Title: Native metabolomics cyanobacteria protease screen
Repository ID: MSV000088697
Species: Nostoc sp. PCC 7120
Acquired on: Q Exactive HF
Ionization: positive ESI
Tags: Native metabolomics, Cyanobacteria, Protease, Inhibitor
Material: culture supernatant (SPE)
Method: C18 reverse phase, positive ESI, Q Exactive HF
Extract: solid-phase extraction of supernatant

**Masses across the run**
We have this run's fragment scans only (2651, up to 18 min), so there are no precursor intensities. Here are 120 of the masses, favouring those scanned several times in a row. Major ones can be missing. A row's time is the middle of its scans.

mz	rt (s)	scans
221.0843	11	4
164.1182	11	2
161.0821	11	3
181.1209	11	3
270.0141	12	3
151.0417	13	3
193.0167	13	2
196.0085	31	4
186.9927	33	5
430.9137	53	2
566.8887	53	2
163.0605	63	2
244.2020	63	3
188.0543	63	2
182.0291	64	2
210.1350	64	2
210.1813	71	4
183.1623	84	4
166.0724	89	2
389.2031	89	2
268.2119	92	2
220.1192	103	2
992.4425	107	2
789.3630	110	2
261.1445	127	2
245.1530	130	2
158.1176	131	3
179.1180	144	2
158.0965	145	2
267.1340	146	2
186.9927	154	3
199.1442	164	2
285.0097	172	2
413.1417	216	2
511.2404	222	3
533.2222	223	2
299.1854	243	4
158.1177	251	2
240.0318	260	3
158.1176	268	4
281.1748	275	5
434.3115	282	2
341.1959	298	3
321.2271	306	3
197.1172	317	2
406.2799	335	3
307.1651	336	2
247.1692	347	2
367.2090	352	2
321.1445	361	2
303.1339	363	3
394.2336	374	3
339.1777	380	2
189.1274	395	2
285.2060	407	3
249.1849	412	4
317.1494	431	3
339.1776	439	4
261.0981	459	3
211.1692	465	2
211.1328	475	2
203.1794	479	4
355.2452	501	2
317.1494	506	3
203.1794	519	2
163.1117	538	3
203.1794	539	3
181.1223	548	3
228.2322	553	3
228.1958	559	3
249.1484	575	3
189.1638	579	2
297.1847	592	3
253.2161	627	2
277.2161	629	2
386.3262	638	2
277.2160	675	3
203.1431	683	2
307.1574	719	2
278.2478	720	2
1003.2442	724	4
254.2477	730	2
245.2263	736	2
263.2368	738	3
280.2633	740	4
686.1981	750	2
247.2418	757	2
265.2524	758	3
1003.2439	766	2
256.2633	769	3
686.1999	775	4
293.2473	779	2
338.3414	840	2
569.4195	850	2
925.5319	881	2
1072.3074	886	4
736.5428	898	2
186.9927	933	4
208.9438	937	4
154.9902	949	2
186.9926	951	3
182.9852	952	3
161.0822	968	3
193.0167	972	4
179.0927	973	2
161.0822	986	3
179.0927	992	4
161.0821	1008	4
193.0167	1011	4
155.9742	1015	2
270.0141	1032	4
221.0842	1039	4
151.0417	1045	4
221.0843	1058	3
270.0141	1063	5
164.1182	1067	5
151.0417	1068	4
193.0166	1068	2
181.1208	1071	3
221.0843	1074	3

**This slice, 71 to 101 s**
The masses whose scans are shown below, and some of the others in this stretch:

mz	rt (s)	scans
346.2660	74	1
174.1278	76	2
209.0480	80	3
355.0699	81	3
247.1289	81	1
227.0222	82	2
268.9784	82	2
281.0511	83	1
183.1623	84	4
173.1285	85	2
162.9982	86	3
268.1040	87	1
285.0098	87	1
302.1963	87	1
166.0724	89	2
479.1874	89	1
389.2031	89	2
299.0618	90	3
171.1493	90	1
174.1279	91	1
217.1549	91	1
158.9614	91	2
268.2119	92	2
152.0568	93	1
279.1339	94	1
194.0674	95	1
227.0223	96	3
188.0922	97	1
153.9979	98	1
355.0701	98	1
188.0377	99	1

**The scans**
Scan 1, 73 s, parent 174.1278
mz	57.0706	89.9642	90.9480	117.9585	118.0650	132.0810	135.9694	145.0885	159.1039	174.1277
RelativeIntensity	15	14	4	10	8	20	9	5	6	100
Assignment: [M+H]+ of C12H15N; best candidate, uncertain: 2,2,4-Trimethyl-1,2-dihydroquinoline, CC1=CC(C)(C)Nc2ccccc21. Estimated probability 0.64.
Annotated peaks:
57.0706: C4H9+
118.0650: C8H8N+ loss of C4H8
132.0810: C9H10N+ loss of C3H6
145.0885: C10H11N+•
159.1039: C11H13N+•
174.1277: C12H16N+ (precursor)
Chance of each structure for C12H15N [M+H]+:
2,2,4-Trimethyl-1,2-dihydroquinoline, CC1=CC(C)(C)Nc2ccccc21: 0.64
3-tert-butyl-1H-indole, CC(C)(C)c1c[nH]c2ccccc12: 0.06
2-tert-butyl-3H-indole, CC(C)(C)C1=Nc2ccccc2C1: 0.04
other: 0.26

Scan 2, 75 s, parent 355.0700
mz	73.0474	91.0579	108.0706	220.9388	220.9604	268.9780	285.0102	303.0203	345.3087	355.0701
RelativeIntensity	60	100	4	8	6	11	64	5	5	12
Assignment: Reads as siloxane background ion. Estimated probability 0.95.

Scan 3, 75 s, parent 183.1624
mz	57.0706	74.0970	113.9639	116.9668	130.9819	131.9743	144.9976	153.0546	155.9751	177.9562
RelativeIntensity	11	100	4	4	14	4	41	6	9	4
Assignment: Fragments with one fitting formula: 74.0970 C4H12N+.

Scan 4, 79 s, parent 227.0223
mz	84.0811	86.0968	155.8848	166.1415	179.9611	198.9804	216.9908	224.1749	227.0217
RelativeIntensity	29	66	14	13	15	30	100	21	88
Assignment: Reads as inorganic or metal-containing ion. This scan alone may not settle the call. Estimated probability 0.78.

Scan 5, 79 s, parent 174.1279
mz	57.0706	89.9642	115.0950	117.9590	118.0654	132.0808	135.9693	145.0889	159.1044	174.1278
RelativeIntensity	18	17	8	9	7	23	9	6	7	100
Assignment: [M+H]+ of C12H15N; best candidate, uncertain: 2,2,4-Trimethyl-1,2-dihydroquinoline, CC1=CC(C)(C)Nc2ccccc21.

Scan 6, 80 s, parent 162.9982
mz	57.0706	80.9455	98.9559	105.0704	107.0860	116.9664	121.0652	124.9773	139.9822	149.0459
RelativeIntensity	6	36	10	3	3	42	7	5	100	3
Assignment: Reads as inorganic or metal-containing ion. Estimated probability 0.80.

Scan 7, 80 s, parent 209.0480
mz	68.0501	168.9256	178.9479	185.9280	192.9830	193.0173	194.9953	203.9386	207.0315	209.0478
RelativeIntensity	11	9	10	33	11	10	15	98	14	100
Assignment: Reads as inorganic or metal-containing ion. This scan alone may not settle the call. Estimated probability 0.78.

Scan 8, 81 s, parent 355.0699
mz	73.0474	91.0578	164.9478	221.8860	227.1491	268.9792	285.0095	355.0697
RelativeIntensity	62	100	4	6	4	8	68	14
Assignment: Reads as siloxane background ion. Estimated probability 0.95.

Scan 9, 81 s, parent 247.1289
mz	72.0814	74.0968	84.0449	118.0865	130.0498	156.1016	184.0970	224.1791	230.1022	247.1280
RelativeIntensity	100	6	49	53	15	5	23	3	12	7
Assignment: Likely gamma-glutamylvaline, CC(C)C(NC(=O)CCC(N)C(=O)O)C(=O)O (C10H18N2O5, [M+H]+). Estimated probability 0.71.
Annotated peaks:
72.0814: C4H10N+ valine immonium
74.0968: C4H12N+
84.0449: C4H6NO+
118.0865: C5H12NO2+
130.0498: C5H8NO3+
156.1016: C8H14NO2+ loss of C2H5NO3
184.0970: C9H14NO3+ loss of CH5NO2
230.1022: C10H16NO5+ loss of NH3
247.1280: C10H19N2O5+ (precursor)
Chance of each structure for C10H18N2O5 [M+H]+:
gamma-glutamylvaline, CC(C)C(NC(=O)CCC(N)C(=O)O)C(=O)O: 0.71
2-amino-5-[[(1S)-1-carboxybutyl]amino]-5-oxopentanoic acid, CCCC(NC(=O)CCC(N)C(=O)O)C(=O)O: 0.04
other: 0.25

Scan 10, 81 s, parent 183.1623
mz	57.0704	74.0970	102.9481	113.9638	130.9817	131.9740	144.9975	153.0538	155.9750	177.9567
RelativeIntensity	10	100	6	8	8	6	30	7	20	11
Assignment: Fragments with one fitting formula: 74.0970 C4H12N+.

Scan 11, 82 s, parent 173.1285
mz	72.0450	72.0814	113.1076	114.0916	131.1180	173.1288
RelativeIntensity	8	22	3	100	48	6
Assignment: N-(4-acetamidobutyl)acetamide, C8H16N2O2, [M+H]+, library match (level 2). SMILES CC(=O)NCCCCNC(C)=O. Compound class: Carboxylic acids and derivatives.
Annotated peaks:
72.0450: C3H6NO+
72.0814: C4H10N+
113.1076: C6H13N2+ loss of C2H4O2
114.0916: C6H12NO+ loss of C2H5NO
131.1180: C6H15N2O+ loss of C2H2O
173.1288: C8H17N2O2+ (precursor)

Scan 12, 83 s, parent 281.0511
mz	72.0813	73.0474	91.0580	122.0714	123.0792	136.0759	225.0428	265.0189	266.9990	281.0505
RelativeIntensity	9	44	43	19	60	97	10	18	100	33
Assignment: Reads as siloxane background ion. Estimated probability 0.95.

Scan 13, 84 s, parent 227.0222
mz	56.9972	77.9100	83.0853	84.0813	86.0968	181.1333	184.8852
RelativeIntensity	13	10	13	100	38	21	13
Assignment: Reads as inorganic or metal-containing ion. This scan alone may not settle the call. Estimated probability 0.78.

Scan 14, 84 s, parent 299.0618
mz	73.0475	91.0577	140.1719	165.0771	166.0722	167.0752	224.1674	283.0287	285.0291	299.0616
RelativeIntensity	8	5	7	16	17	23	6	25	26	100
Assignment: Fragments with one fitting formula: 165.0771 C7H9N4O+.

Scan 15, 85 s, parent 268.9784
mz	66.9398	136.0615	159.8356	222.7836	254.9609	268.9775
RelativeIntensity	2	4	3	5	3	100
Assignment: Reads as inorganic or metal-containing ion. Estimated probability 0.65.

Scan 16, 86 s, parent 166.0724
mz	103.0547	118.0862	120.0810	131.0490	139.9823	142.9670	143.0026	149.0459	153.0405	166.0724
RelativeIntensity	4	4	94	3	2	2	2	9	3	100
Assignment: Composition C6H8N5O+; not identified further. This scan alone may not settle the call.

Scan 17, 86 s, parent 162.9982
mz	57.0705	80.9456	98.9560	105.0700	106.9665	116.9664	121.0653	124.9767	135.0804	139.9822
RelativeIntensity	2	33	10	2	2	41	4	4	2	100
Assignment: Reads as inorganic or metal-containing ion. Estimated probability 0.80.

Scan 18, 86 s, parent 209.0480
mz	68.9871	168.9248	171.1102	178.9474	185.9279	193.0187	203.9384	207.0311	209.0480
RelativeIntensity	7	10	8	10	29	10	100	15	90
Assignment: Reads as inorganic or metal-containing ion. Estimated probability 0.80.

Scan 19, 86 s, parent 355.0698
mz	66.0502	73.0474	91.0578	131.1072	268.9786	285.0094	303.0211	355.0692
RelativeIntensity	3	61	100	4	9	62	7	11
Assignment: Reads as siloxane background ion. Estimated probability 0.95.

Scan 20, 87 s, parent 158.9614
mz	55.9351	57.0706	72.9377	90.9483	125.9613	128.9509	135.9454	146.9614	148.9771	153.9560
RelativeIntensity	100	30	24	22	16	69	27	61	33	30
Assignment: Reads as salt cluster ion. Estimated probability 0.80.

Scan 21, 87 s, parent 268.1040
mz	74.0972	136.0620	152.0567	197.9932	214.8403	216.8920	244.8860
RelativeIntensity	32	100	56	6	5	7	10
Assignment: Composition C10H14N5O4+; not identified further. Estimated probability 0.98.
Annotated peaks:
136.0620: C5H6N5+
152.0567: C5H6N5O+
Chance of each structure for C10H13N5O4 [M+H]+:
2-(hydroxymethyl)-5-(2-imino-1H-purin-9-yl)oxolane-3,4-diol, N=c1nc2c(c[nH]1)ncn2C1OC(CO)C(O)C1O: 0.11
2-(6-aminopurin-9-yl)oxane-3,4,5-triol, Nc1ncnc2c1ncn2C1OCC(O)C(O)C1O: 0.05
Adenosine, Nc1ncnc2c1ncn2C1OC(CO)C(O)C1O: 0.04
other: 0.80

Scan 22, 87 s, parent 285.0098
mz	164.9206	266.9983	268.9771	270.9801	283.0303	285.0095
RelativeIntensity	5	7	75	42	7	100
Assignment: Reads as inorganic or metal-containing ion. Estimated probability 0.80.

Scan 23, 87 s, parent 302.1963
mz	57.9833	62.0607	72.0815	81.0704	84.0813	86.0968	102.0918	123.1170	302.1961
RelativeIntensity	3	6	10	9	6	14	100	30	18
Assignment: [M+H]+ of C15H27NO5; best candidate, uncertain: CC1(C)CC(OC(=O)CCC(=O)O)CC(C)(C)N1CCO. Estimated probability 0.63.
Annotated peaks:
62.0607: C2H8NO+
72.0815: C4H10N+
81.0704: C6H9+
84.0813: C5H10N+
86.0968: C5H12N+
102.0918: C5H12NO+
123.1170: C9H15+
302.1961: C15H28NO5+ (precursor)
Chance of each structure for C15H27NO5 [M+H]+:
CC1(C)CC(OC(=O)CCC(=O)O)CC(C)(C)N1CCO: 0.63
CC1(C)CC(O)CC(C)(C)N1CCOC(=O)CCC(=O)O: 0.05
CCON1C(C)(C)CC(OC(=O)CCC(=O)O)CC1(C)C: 0.04
CC(O)N1C(C)(C)CC(OC(=O)CCC(=O)O)CC1(C)C: 0.03
other: 0.25

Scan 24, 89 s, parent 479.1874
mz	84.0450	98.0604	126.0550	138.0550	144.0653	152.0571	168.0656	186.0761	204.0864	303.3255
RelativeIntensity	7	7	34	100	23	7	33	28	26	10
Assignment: [M+H-H2O]+ of C19H32N2O13; probably (NAG)(NAM)-None, CC(=O)NC1C(OC2C(CO)OC(O)C(NC(C)=O)C2OC(C)C(=O)O)OC(CO)C(O)C1O or a near isomer. Estimated probability 0.81.
Annotated peaks:
84.0450: C4H6NO+
98.0604: C5H8NO+
126.0550: C6H8NO2+
138.0550: C7H8NO2+
144.0653: C6H10NO3+
168.0656: C8H10NO3+
186.0761: C8H12NO4+
204.0864: C8H14NO5+
Chance of each structure:
(NAG)(NAM)-None, CC(=O)NC1C(OC2C(CO)OC(O)C(NC(C)=O)C2OC(C)C(=O)O)OC(CO)C(O)C1O as [M+H-H2O]+: 0.48
(NAG)(anNAM)-None, CC(=O)NC1C(OC2C3COC(O3)C(NC(C)=O)C2OC(C)C(=O)O)OC(CO)C(O)C1O as [M+H]+: 0.07
beta-MurNAc-(1->4)-GlcpNAc, CC(=O)NC1C(O)OC(CO)C(OC2OC(CO)C(O)C(OC(C)C(=O)O)C2NC(C)=O)C1O as [M+H-H2O]+: 0.07
CC(=O)NC1C(OC(=O)C(C)OC2C(O)C(CO)OC(O)C2NC(C)=O)OC(CO)C(O)C1O as [M+H-H2O]+: 0.03
other: 0.35

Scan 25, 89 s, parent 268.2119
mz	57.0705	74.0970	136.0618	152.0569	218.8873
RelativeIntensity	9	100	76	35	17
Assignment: Fragments with one fitting formula: 74.0970 C4H12N+.

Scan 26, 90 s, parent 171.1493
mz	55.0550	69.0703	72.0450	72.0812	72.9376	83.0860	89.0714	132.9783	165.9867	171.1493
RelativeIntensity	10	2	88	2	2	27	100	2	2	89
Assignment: Likely formula C9H18N2O ([M+H]+, ion C9H19N2O+). Estimated probability 0.90.
Annotated peaks:
55.0550: C4H7+
72.0450: C3H6NO+ loss of C6H13N
83.0860: C6H11+ loss of C3H8N2O
89.0714: C3H9N2O+ loss of C6H10
171.1493: C9H19N2O+ (precursor)
Chance of each structure for C9H18N2O [M+H]+:
3-Cyclohexyl-1,1-dimethylurea, CN(C)C(=O)NC1CCCCC1: 0.28
other: 0.72

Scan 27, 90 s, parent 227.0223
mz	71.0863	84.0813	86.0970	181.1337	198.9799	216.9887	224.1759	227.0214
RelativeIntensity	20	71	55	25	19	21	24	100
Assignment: Reads as inorganic or metal-containing ion. This scan alone may not settle the call. Estimated probability 0.78.

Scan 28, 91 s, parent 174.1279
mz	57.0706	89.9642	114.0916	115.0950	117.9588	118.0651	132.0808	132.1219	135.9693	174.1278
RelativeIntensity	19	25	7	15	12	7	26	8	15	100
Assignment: [M+H]+ of C12H15N; best candidate, uncertain: 2,2,4-Trimethyl-1,2-dihydroquinoline, CC1=CC(C)(C)Nc2ccccc21.

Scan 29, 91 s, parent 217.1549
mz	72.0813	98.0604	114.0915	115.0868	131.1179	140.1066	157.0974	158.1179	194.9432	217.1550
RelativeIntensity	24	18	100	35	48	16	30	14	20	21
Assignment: Likely formula C10H20N2O3 ([M+H]+, ion C10H21N2O3+). Estimated probability 0.98. Likely class: Carboximidic acids and derivatives.
Annotated peaks:
72.0813: C4H10N+
98.0604: C5H8NO+
114.0915: C6H12NO+
115.0868: C5H11N2O+
131.1179: C6H15N2O+ loss of C4H6O2
140.1066: C8H14NO+ loss of C2H7NO2
157.0974: C7H13N2O2+ loss of C3H8O
158.1179: C8H16NO2+ loss of C2H5NO
217.1550: C10H21N2O3+ (precursor)
Chance of each structure for C10H20N2O3 [M+H]+:
CC(=O)NCCCCNC(=O)CC(C)O (in silico): 0.23
other: 0.77

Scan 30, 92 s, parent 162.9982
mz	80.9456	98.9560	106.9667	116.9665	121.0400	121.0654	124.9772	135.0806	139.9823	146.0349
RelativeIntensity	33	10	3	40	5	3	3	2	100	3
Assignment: Reads as inorganic or metal-containing ion. Estimated probability 0.80.

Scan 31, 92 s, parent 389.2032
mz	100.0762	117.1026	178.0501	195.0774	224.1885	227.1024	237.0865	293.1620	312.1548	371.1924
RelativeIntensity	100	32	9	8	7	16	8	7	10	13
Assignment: Likely formula C16H28N4O7 ([M+H]+, ion C16H29N4O7+). Estimated probability 0.90.
Annotated peaks:
100.0762: C5H10NO+
117.1026: C5H13N2O+
178.0501: C9H8NO3+
195.0774: C9H11N2O3+
227.1024: C10H15N2O4+
293.1620: C14H21N4O3+
371.1924: C16H27N4O6+ loss of H2O
Chance of each structure for C16H28N4O7 [M+H]+:
CC(=O)NCCCNC(=O)CC(O)(CC(=O)NCCCNC(C)=O)C(=O)O (in silico): 0.21
other: 0.79

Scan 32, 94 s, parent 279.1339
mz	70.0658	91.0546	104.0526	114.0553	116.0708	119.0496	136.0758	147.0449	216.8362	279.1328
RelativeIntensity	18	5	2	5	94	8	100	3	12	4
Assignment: Neutral formula C14H18N2O4 ([M+H]+); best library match tyrosyl-proline, SMILES NC(Cc1ccc(O)cc1)C(=O)N1CCCC1C(=O)O. Stereochemistry is not determined.
Annotated peaks:
70.0658: C4H8N+ pyrrolinium (proline/pyrrolidine immonium)
91.0546: C7H7+ benzyl/tropylium
114.0553: C5H8NO2+
116.0708: C5H10NO2+
119.0496: C8H7O+
136.0758: C8H10NO+ tyrosine immonium
147.0449: C9H7O2+
279.1328: C14H19N2O4+ (precursor)

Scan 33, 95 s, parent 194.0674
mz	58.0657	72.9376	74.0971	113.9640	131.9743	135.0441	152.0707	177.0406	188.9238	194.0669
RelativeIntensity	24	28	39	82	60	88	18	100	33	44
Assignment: Composition C7H8N5O2+; not identified further. This scan alone may not settle the call.

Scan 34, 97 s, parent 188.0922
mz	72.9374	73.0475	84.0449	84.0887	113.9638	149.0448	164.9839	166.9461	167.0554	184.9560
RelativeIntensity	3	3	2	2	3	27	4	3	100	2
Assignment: Reads as siloxane background ion. Estimated probability 0.95.

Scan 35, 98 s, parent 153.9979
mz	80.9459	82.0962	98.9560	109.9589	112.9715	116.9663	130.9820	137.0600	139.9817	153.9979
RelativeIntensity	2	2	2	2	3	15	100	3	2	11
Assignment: Reads as inorganic or metal-containing ion. Estimated probability 0.80.

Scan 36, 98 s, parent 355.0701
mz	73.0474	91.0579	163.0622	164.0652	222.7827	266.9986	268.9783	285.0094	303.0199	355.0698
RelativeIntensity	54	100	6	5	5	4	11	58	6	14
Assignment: Reads as siloxane background ion. Estimated probability 0.95.

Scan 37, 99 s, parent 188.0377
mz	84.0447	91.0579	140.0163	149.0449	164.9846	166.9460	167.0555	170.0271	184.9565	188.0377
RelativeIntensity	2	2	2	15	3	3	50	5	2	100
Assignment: Reads as siloxane background ion. Estimated probability 0.95.

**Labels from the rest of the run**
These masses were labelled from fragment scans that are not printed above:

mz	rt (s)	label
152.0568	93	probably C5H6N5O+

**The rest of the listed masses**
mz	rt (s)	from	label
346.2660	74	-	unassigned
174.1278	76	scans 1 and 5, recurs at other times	tentatively 2,2,4-Trimethyl-1,2-dihydroquinoline, C12H15N [M+H]+, usually a lab contaminant (perhaps background, or a peak's tail)
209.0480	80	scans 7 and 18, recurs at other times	probably an inorganic or metal-containing ion (perhaps background, or a peak's tail)
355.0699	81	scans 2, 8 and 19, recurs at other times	probably a siloxane background ion (perhaps background, or a peak's tail)
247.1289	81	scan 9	likely gamma-glutamylvaline, C10H18N2O5 [M+H]+
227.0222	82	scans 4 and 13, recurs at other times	probably an inorganic or metal-containing ion (perhaps background, or a peak's tail)
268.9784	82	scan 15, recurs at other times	probably an inorganic or metal-containing ion (perhaps background, or a peak's tail)
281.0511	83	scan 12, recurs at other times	probably a siloxane background ion (perhaps background, or a peak's tail)
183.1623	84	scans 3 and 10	unassigned
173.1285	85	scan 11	putatively N-(4-acetamidobutyl)acetamide, C8H16N2O2 [M+H]+
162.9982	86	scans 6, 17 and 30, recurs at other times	probably an inorganic or metal-containing ion (perhaps background, or a peak's tail)
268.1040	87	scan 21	C10H14N5O4+
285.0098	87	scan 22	probably an inorganic or metal-containing ion
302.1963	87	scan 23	tentatively CC1(C)CC(OC(=O)CCC(=O)O)CC(C)(C)N1CCO, C15H27NO5 [M+H]+, usually a lab contaminant
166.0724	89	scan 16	probably C6H8N5O+
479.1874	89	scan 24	likely (NAG)(NAM)-None or an isomer, C19H32N2O13 [M+H-H2O]+
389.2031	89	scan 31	probably C16H28N4O7 [M+H]+
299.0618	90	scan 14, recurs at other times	unassigned (perhaps background, or a peak's tail)
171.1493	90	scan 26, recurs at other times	probably C9H18N2O [M+H]+ (perhaps background, or a peak's tail)
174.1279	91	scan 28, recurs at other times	tentatively 2,2,4-Trimethyl-1,2-dihydroquinoline, C12H15N [M+H]+, usually a lab contaminant (perhaps background, or a peak's tail)
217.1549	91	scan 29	probably C10H20N2O3 [M+H]+
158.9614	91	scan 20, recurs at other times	probably a salt cluster ion (perhaps background, or a peak's tail)
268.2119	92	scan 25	unassigned
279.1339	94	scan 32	putatively tyrosyl-proline, C14H18N2O4 [M+H]+
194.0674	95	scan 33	probably C7H8N5O2+
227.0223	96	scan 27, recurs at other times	probably an inorganic or metal-containing ion (perhaps background, or a peak's tail)
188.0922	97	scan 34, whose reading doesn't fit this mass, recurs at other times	unassigned (perhaps background, or a peak's tail)
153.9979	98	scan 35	probably an inorganic or metal-containing ion
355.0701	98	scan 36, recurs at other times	probably a siloxane background ion (perhaps background, or a peak's tail)
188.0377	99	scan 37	probably a siloxane background ion